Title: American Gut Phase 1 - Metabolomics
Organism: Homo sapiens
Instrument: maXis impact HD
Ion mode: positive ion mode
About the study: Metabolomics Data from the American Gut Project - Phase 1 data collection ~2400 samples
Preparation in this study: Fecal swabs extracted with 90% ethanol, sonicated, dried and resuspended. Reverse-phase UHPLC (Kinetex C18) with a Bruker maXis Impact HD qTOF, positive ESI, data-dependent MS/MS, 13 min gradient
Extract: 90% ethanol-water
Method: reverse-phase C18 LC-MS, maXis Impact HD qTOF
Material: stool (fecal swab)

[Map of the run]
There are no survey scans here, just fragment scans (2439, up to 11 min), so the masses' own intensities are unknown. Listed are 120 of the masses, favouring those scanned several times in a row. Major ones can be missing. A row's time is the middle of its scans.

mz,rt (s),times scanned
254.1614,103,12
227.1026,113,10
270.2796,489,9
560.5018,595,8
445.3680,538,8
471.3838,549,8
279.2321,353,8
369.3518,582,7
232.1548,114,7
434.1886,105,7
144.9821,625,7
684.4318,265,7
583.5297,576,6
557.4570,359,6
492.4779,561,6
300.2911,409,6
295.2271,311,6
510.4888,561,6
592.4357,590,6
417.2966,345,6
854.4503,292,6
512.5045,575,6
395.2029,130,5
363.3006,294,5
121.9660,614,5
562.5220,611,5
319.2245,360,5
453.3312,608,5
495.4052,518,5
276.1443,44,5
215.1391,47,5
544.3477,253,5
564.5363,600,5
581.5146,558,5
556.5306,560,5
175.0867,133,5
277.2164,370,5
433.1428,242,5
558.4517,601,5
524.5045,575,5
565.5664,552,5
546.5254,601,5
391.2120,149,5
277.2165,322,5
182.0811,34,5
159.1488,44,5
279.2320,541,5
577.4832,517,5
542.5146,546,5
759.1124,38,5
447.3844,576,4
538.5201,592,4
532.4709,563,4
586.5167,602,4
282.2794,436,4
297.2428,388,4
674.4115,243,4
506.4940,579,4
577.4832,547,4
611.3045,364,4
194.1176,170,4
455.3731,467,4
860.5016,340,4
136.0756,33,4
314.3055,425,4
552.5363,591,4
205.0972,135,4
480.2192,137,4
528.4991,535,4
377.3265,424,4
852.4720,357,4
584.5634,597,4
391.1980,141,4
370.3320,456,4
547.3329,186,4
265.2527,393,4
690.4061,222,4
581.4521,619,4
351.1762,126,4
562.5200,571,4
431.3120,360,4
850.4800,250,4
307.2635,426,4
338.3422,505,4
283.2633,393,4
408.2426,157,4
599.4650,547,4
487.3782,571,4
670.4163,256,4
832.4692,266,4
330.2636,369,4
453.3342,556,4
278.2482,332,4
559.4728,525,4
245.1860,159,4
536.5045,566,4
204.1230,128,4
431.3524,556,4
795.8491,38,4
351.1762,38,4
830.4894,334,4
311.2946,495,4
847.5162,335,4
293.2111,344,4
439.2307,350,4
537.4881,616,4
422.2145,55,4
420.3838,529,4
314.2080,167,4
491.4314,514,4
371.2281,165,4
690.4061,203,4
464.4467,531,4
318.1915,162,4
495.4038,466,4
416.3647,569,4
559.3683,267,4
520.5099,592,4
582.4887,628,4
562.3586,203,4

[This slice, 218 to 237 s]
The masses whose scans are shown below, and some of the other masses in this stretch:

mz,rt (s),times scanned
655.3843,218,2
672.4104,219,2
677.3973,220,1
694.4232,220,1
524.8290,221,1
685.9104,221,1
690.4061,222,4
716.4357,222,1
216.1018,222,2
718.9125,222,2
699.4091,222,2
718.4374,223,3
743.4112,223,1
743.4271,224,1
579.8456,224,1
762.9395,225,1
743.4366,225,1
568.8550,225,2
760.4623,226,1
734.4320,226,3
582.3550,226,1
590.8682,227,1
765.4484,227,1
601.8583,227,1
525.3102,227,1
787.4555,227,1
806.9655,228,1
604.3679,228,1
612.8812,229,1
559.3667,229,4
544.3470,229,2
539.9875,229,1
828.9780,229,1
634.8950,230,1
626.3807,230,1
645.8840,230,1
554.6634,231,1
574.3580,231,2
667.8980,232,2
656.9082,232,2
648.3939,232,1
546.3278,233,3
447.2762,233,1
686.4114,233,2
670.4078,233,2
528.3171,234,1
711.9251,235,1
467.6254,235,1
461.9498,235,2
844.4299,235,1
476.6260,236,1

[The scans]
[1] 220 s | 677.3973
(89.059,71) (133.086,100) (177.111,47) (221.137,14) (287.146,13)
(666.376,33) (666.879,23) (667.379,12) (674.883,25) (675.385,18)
Fragments with one fitting formula: 133.086 C6H13O3+, 89.059 C4H9O2+. Formula: undetermined. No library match.

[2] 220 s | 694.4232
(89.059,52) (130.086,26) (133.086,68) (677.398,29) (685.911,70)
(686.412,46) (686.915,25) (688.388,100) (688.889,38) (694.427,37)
Fragments with one fitting formula: 133.086 C6H13O3+, 89.059 C4H9O2+. Formula: undetermined. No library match.

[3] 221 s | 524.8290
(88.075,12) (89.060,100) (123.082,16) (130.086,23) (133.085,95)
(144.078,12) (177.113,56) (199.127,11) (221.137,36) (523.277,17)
Fragments with one fitting formula: 130.086 C6H12NO2+, 89.060 C4H9O2+. Formula: undetermined. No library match.

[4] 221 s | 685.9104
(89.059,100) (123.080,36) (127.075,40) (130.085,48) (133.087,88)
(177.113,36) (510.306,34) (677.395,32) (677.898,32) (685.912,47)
Fragments with one fitting formula: 123.080 C8H11O+, 89.059 C4H9O2+. Formula: undetermined. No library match.

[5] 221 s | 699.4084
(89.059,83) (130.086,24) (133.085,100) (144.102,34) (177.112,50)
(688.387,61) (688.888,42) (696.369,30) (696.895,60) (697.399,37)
Fragments with one fitting formula: 144.102 C7H14NO2+, 130.086 C6H12NO2+, 89.059 C4H9O2+. Formula: undetermined. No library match.

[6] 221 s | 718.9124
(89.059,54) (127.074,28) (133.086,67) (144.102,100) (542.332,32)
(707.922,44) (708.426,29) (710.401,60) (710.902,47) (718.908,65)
Fragments with one fitting formula: 144.102 C7H14NO2+, 133.086 C6H13O3+, 89.059 C4H9O2+. Formula: undetermined. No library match.

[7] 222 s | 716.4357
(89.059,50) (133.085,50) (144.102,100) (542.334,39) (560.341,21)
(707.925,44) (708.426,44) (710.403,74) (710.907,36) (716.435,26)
Fragments with one fitting formula: 144.102 C7H14NO2+, 89.059 C4H9O2+. Formula: undetermined. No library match.

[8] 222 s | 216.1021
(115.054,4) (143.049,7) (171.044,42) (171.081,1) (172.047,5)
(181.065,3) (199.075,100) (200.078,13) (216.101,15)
Ion formula C13H14NO2+; adduct and structure open. Likely class: Naphthalenes.
Assigned peaks:
115.054 C9H7+
143.049 C10H7O+ (loss of C3H7NO)
171.044 C11H7O2+ (loss of C2H7N)
199.075 C13H11O2+ (loss of NH3)
216.101 C13H14NO2+ (precursor)

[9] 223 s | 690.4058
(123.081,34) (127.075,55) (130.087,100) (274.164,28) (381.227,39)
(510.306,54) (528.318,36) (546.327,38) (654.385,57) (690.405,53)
Likely formula C34H59NO13 ([M+H]+, ion C34H60NO13+).
Assigned peaks:
123.081 C8H11O+
127.075 C7H11O2+
130.087 C6H12NO2+
274.164 C13H24NO5+
381.227 C21H33O6+
510.306 C27H44NO8+
546.327 C27H48NO10+
654.385 C34H56NO11+ (loss of 2 H2O)
690.405 C34H60NO13+ (precursor)

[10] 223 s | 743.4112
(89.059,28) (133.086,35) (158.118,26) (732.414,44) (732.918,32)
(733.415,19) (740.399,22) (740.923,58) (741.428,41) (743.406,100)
Fragments with one fitting formula: 133.086 C6H13O3+. Formula: undetermined. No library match.

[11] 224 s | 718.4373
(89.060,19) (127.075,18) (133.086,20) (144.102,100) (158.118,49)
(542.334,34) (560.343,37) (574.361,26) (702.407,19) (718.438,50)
Likely formula C36H63NO13 ([M+H]+, ion C36H64NO13+). Likely class: Organooxygen compounds.
Assigned peaks:
89.060 C4H9O2+
127.075 C7H11O2+
133.086 C6H13O3+
144.102 C7H14NO2+
158.118 C8H16NO2+
560.343 C28H50NO10+

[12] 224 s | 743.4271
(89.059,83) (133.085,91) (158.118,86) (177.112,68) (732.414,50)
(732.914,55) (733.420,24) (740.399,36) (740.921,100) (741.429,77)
Fragments with one fitting formula: 158.118 C8H16NO2+, 89.059 C4H9O2+. Formula: undetermined. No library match.

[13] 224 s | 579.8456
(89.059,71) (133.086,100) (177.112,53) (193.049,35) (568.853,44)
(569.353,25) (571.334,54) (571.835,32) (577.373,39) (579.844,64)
Fragments with one fitting formula: 133.086 C6H13O3+, 89.059 C4H9O2+. Formula: undetermined. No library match.

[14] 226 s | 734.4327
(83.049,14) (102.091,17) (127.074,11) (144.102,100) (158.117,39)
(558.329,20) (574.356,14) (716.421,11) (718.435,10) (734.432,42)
Likely formula C36H63NO14 ([M+H]+, ion C36H64NO14+). Likely class: Organooxygen compounds.
Assigned peaks:
83.049 C5H7O+
102.091 C5H12NO+
127.074 C7H11O2+
144.102 C7H14NO2+
158.117 C8H16NO2+
574.356 C29H52NO10+
716.421 C36H62NO13+ (loss of H2O)
734.432 C36H64NO14+ (precursor)

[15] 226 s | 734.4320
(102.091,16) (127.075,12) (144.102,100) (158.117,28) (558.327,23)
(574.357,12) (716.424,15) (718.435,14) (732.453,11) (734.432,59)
Likely formula C36H63NO14 ([M+H]+, ion C36H64NO14+). Likely class: Organooxygen compounds.
Assigned peaks:
102.091 C5H12NO+
127.075 C7H11O2+
144.102 C7H14NO2+
158.117 C8H16NO2+
558.327 C28H48NO10+
574.357 C29H52NO10+
734.432 C36H64NO14+ (precursor)

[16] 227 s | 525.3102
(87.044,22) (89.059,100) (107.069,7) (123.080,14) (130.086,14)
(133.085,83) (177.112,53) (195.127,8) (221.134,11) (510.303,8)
Fragments with one fitting formula: 133.085 C6H13O3+, 130.086 C6H12NO2+, 123.080 C8H11O+, 89.059 C4H9O2+, 87.044 C4H7O2+. Formula: undetermined. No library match.

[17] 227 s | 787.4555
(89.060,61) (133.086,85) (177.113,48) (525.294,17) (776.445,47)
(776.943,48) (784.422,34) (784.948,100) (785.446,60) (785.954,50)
Fragments with one fitting formula: 133.086 C6H13O3+, 89.060 C4H9O2+. Formula: undetermined. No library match.

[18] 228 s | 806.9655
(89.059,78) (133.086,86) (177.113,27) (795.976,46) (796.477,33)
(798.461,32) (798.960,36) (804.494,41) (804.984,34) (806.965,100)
Fragments with one fitting formula: 133.086 C6H13O3+, 89.059 C4H9O2+. Formula: undetermined. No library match.

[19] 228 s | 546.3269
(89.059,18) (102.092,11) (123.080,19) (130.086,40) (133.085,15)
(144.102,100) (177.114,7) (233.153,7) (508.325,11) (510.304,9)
Fragments with one fitting formula: 144.102 C7H14NO2+, 130.086 C6H12NO2+, 102.092 C5H12NO+, 89.059 C4H9O2+. Formula: undetermined. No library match.

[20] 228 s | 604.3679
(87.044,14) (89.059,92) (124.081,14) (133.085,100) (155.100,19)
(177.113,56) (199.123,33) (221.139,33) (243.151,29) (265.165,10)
Tentative composition C30H54NO11+. This scan alone may not settle the call.
Assigned peaks:
87.044 C4H7O2+
89.059 C4H9O2+
133.085 C6H13O3+
221.139 C10H21O5+
265.165 C12H25O6+

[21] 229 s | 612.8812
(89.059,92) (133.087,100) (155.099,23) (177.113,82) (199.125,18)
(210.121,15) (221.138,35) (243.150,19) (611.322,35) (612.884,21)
Fragments with one fitting formula: 89.059 C4H9O2+. Formula: undetermined. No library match.

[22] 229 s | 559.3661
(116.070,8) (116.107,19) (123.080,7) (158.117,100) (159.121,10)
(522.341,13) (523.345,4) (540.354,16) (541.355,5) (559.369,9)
Fragments with one fitting formula: 158.117 C8H16NO2+, 123.080 C8H11O+, 116.107 C6H14NO+, 116.070 C5H10NO2+. Formula: undetermined. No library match.

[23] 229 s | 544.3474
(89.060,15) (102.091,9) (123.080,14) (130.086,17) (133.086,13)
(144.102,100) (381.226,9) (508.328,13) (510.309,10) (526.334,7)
Likely formula C28H49NO9 ([M+H]+, ion C28H50NO9+). Likely class: Organooxygen compounds.
Ranked candidates for C28H49NO9 [M+H]+:
CCC(O)C(C)(O)C1OC(=O)C(C)C(O)C(C)C(OC2OC(C)CC(NC)C2O)C2(C)CC(C)=C(O2)C1C, p=11%
CCC1OC(=O)C(C)C(O)C(C)C(OC2OC(C)CC(NC)C2O)C2(C)CC(C)C3(O2)OC1(C)C(O)C3C (in silico), p=7%
CCC1OC(=O)C(C)C(O)C(C)C(OC2OC(C)CC(NC)C2O)C2(C)CC(C)=C(O2)C(C)C(O)C1(C)O (in silico), p=4%
other, p=78%
Assigned peaks:
89.060 C4H9O2+
102.091 C5H12NO+
123.080 C8H11O+
130.086 C6H12NO2+
133.086 C6H13O3+
144.102 C7H14NO2+
381.226 C21H33O6+

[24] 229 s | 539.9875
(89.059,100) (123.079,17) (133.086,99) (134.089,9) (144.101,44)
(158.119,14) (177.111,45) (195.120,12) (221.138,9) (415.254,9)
Fragments with one fitting formula: 144.101 C7H14NO2+, 133.086 C6H13O3+, 89.059 C4H9O2+. Formula: undetermined. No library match.

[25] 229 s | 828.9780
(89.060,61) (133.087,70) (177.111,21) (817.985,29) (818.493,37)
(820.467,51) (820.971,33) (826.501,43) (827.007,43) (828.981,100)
Fragments with one fitting formula: 89.060 C4H9O2+. Formula: undetermined. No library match.

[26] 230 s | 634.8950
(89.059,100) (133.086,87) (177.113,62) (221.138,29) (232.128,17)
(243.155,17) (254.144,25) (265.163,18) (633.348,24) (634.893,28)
Fragments with one fitting formula: 133.086 C6H13O3+. Formula: undetermined. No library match.

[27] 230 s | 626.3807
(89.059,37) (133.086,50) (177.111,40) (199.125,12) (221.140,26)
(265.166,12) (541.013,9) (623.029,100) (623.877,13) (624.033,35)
Fragments with one fitting formula: 133.086 C6H13O3+, 89.059 C4H9O2+. Formula: undetermined. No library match.

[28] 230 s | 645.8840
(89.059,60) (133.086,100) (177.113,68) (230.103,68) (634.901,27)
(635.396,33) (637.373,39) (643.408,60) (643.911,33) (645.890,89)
Fragments with one fitting formula: 89.059 C4H9O2+. Formula: undetermined. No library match.

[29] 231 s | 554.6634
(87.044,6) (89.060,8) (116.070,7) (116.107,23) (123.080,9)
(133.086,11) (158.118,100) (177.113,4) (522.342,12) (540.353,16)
Fragments with one fitting formula: 158.118 C8H16NO2+, 133.086 C6H13O3+, 123.080 C8H11O+, 116.107 C6H14NO+, 116.070 C5H10NO2+, 89.060 C4H9O2+, 87.044 C4H7O2+. Formula: undetermined. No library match.

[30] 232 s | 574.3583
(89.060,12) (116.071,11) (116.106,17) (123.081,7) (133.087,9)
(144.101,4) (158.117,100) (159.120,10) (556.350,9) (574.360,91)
Likely formula C29H51NO10 ([M+H]+, ion C29H52NO10+). Likely class: Organooxygen compounds.
Ranked candidates for C29H51NO10 [M+H]+:
CCC1OC(=O)C(C)C(=O)C(C)C(OC2OC(C)CC(N(C)C)C2O)C(C)(O)CC(C)C(=O)C(C)C(O)C1(C)O, p=6%
COC1(C)CC(C)C(=O)C(C)C(O)C(C)(O)C(C)OC(=O)C(C)C(=O)C(C)C1OC1OC(C)CC(N(C)C)C1O, p=5%
CC1=C2OC(C)(C1)C(OC1OC(C)CC(N(C)C)C1O)C(C)C(O)C(C)C(=O)OC(C(C)O)C(C)(O)C(O)C2C (in silico), p=5%
CC1CC(N(C)C)C(O)C(OC2C(C)C(O)C(C)C(=O)OC(C(C)O)C3(C)OC4(OC2(C)CC4C)C(C)C3O)O1 (in silico), p=3%
other, p=81%
Assigned peaks:
89.060 C4H9O2+
116.071 C5H10NO2+
116.106 C6H14NO+
123.081 C8H11O+
158.117 C8H16NO2+
574.360 C29H52NO10+ (precursor)

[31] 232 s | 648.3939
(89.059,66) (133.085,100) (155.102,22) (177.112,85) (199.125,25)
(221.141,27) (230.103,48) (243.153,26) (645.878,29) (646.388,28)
Tentative composition C32H58NO12+. This scan alone may not settle the call.
Assigned peaks:
89.059 C4H9O2+
133.085 C6H13O3+
177.112 C8H17O4+
221.141 C13H19NO2+•

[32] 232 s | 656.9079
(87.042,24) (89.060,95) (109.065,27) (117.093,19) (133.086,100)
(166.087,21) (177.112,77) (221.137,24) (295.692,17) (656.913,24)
Fragments with one fitting formula: 109.065 C7H9O+, 89.060 C4H9O2+. Formula: undetermined. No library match.

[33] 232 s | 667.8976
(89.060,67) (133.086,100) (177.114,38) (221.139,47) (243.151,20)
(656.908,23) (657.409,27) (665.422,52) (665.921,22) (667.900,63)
Fragments with one fitting formula: 133.086 C6H13O3+, 89.060 C4H9O2+. Formula: undetermined. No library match.

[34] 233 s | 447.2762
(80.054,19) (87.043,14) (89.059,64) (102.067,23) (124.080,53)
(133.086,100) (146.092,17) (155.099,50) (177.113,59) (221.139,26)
Tentative composition C26H39O6+. Another ion of the same compound would help confirm this.

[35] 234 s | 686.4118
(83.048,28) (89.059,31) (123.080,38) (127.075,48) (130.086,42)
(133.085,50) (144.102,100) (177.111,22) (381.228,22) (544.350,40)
Ion formula C35H60NO12+; adduct and structure open.
Assigned peaks:
89.059 C4H9O2+
123.080 C8H11O+
127.075 C7H11O2+
130.086 C6H12NO2+
133.085 C6H13O3+
144.102 C7H14NO2+
381.228 C21H33O6+

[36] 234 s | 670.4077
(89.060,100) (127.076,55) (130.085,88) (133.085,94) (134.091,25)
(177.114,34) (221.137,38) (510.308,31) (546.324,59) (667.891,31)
Fragments with one fitting formula: 133.085 C6H13O3+, 89.060 C4H9O2+. Formula: undetermined. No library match.

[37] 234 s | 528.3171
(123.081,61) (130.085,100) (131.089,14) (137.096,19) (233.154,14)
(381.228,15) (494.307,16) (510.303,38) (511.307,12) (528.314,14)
Fragments with one fitting formula: 137.096 C9H13O+. Formula: undetermined. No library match.

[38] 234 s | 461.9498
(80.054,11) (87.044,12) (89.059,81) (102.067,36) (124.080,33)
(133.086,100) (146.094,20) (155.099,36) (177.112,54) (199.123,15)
Fragments with one fitting formula: 133.086 C6H13O3+, 89.059 C4H9O2+, 87.044 C4H7O2+. Formula: undetermined. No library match.

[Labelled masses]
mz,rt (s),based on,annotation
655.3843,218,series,"probably a PEG-type polymer or detergent, in a series with steps of C2H4O"
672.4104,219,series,"probably a PEG-type polymer or detergent, in a series with steps of C2H4O"
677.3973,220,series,"probably a PEG-type polymer or detergent, in a series with steps of C2H4O"
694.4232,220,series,"probably a PEG-type polymer or detergent, in a series with steps of C2H4O"
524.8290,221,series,"probably a PEG-type polymer or detergent, in a series with steps of C2H4O"
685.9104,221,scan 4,not assigned
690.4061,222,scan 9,probably C34H59NO13 [M+H]+
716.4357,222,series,"probably a PEG-type polymer or detergent, in a series with steps of C2H4O"
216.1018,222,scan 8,C13H14NO2+
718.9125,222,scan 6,not assigned
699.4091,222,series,"probably a PEG-type polymer or detergent, in a series with steps of C2H4O"
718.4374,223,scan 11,probably C36H63NO13 [M+H]+
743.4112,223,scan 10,not assigned
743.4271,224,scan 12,not assigned
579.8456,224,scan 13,not assigned
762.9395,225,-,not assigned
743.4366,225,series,"probably a PEG-type polymer or detergent, in a series with steps of C2H4O"
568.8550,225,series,"probably a PEG-type polymer or detergent, in a series with steps of C2H4O"
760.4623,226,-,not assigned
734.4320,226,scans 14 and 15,probably C36H63NO14 [M+H]+
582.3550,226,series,"probably a PEG-type polymer or detergent, in a series with steps of C2H4O"
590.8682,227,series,"probably a PEG-type polymer or detergent, in a series with steps of C2H4O"
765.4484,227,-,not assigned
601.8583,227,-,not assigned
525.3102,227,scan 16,not assigned
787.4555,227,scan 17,not assigned
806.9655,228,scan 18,not assigned
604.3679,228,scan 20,"tentatively C30H54NO11+, in a PEG-type series, so probably a contaminant"
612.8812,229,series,"probably a PEG-type polymer or detergent, in a series with steps of C2H4O"
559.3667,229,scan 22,not assigned
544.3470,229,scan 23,probably C28H49NO9 [M+H]+
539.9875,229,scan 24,not assigned
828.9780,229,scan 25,not assigned
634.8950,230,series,"probably a PEG-type polymer or detergent, in a series with steps of C2H4O"
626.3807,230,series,"probably a PEG-type polymer or detergent, in a series with steps of C2H4O"
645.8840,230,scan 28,not assigned
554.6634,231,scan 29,not assigned
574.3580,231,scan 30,probably C29H51NO10 [M+H]+
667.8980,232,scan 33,not assigned
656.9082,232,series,"probably a PEG-type polymer or detergent, in a series with steps of C2H4O"
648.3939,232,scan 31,"tentatively C32H58NO12+, in a PEG-type series, so probably a contaminant"
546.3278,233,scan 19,not assigned
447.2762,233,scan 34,tentatively C26H39O6+
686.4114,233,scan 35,C35H60NO12+
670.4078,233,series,"probably a PEG-type polymer or detergent, in a series with steps of C2H4O"
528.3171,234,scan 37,not assigned
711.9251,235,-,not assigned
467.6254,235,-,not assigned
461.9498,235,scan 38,not assigned
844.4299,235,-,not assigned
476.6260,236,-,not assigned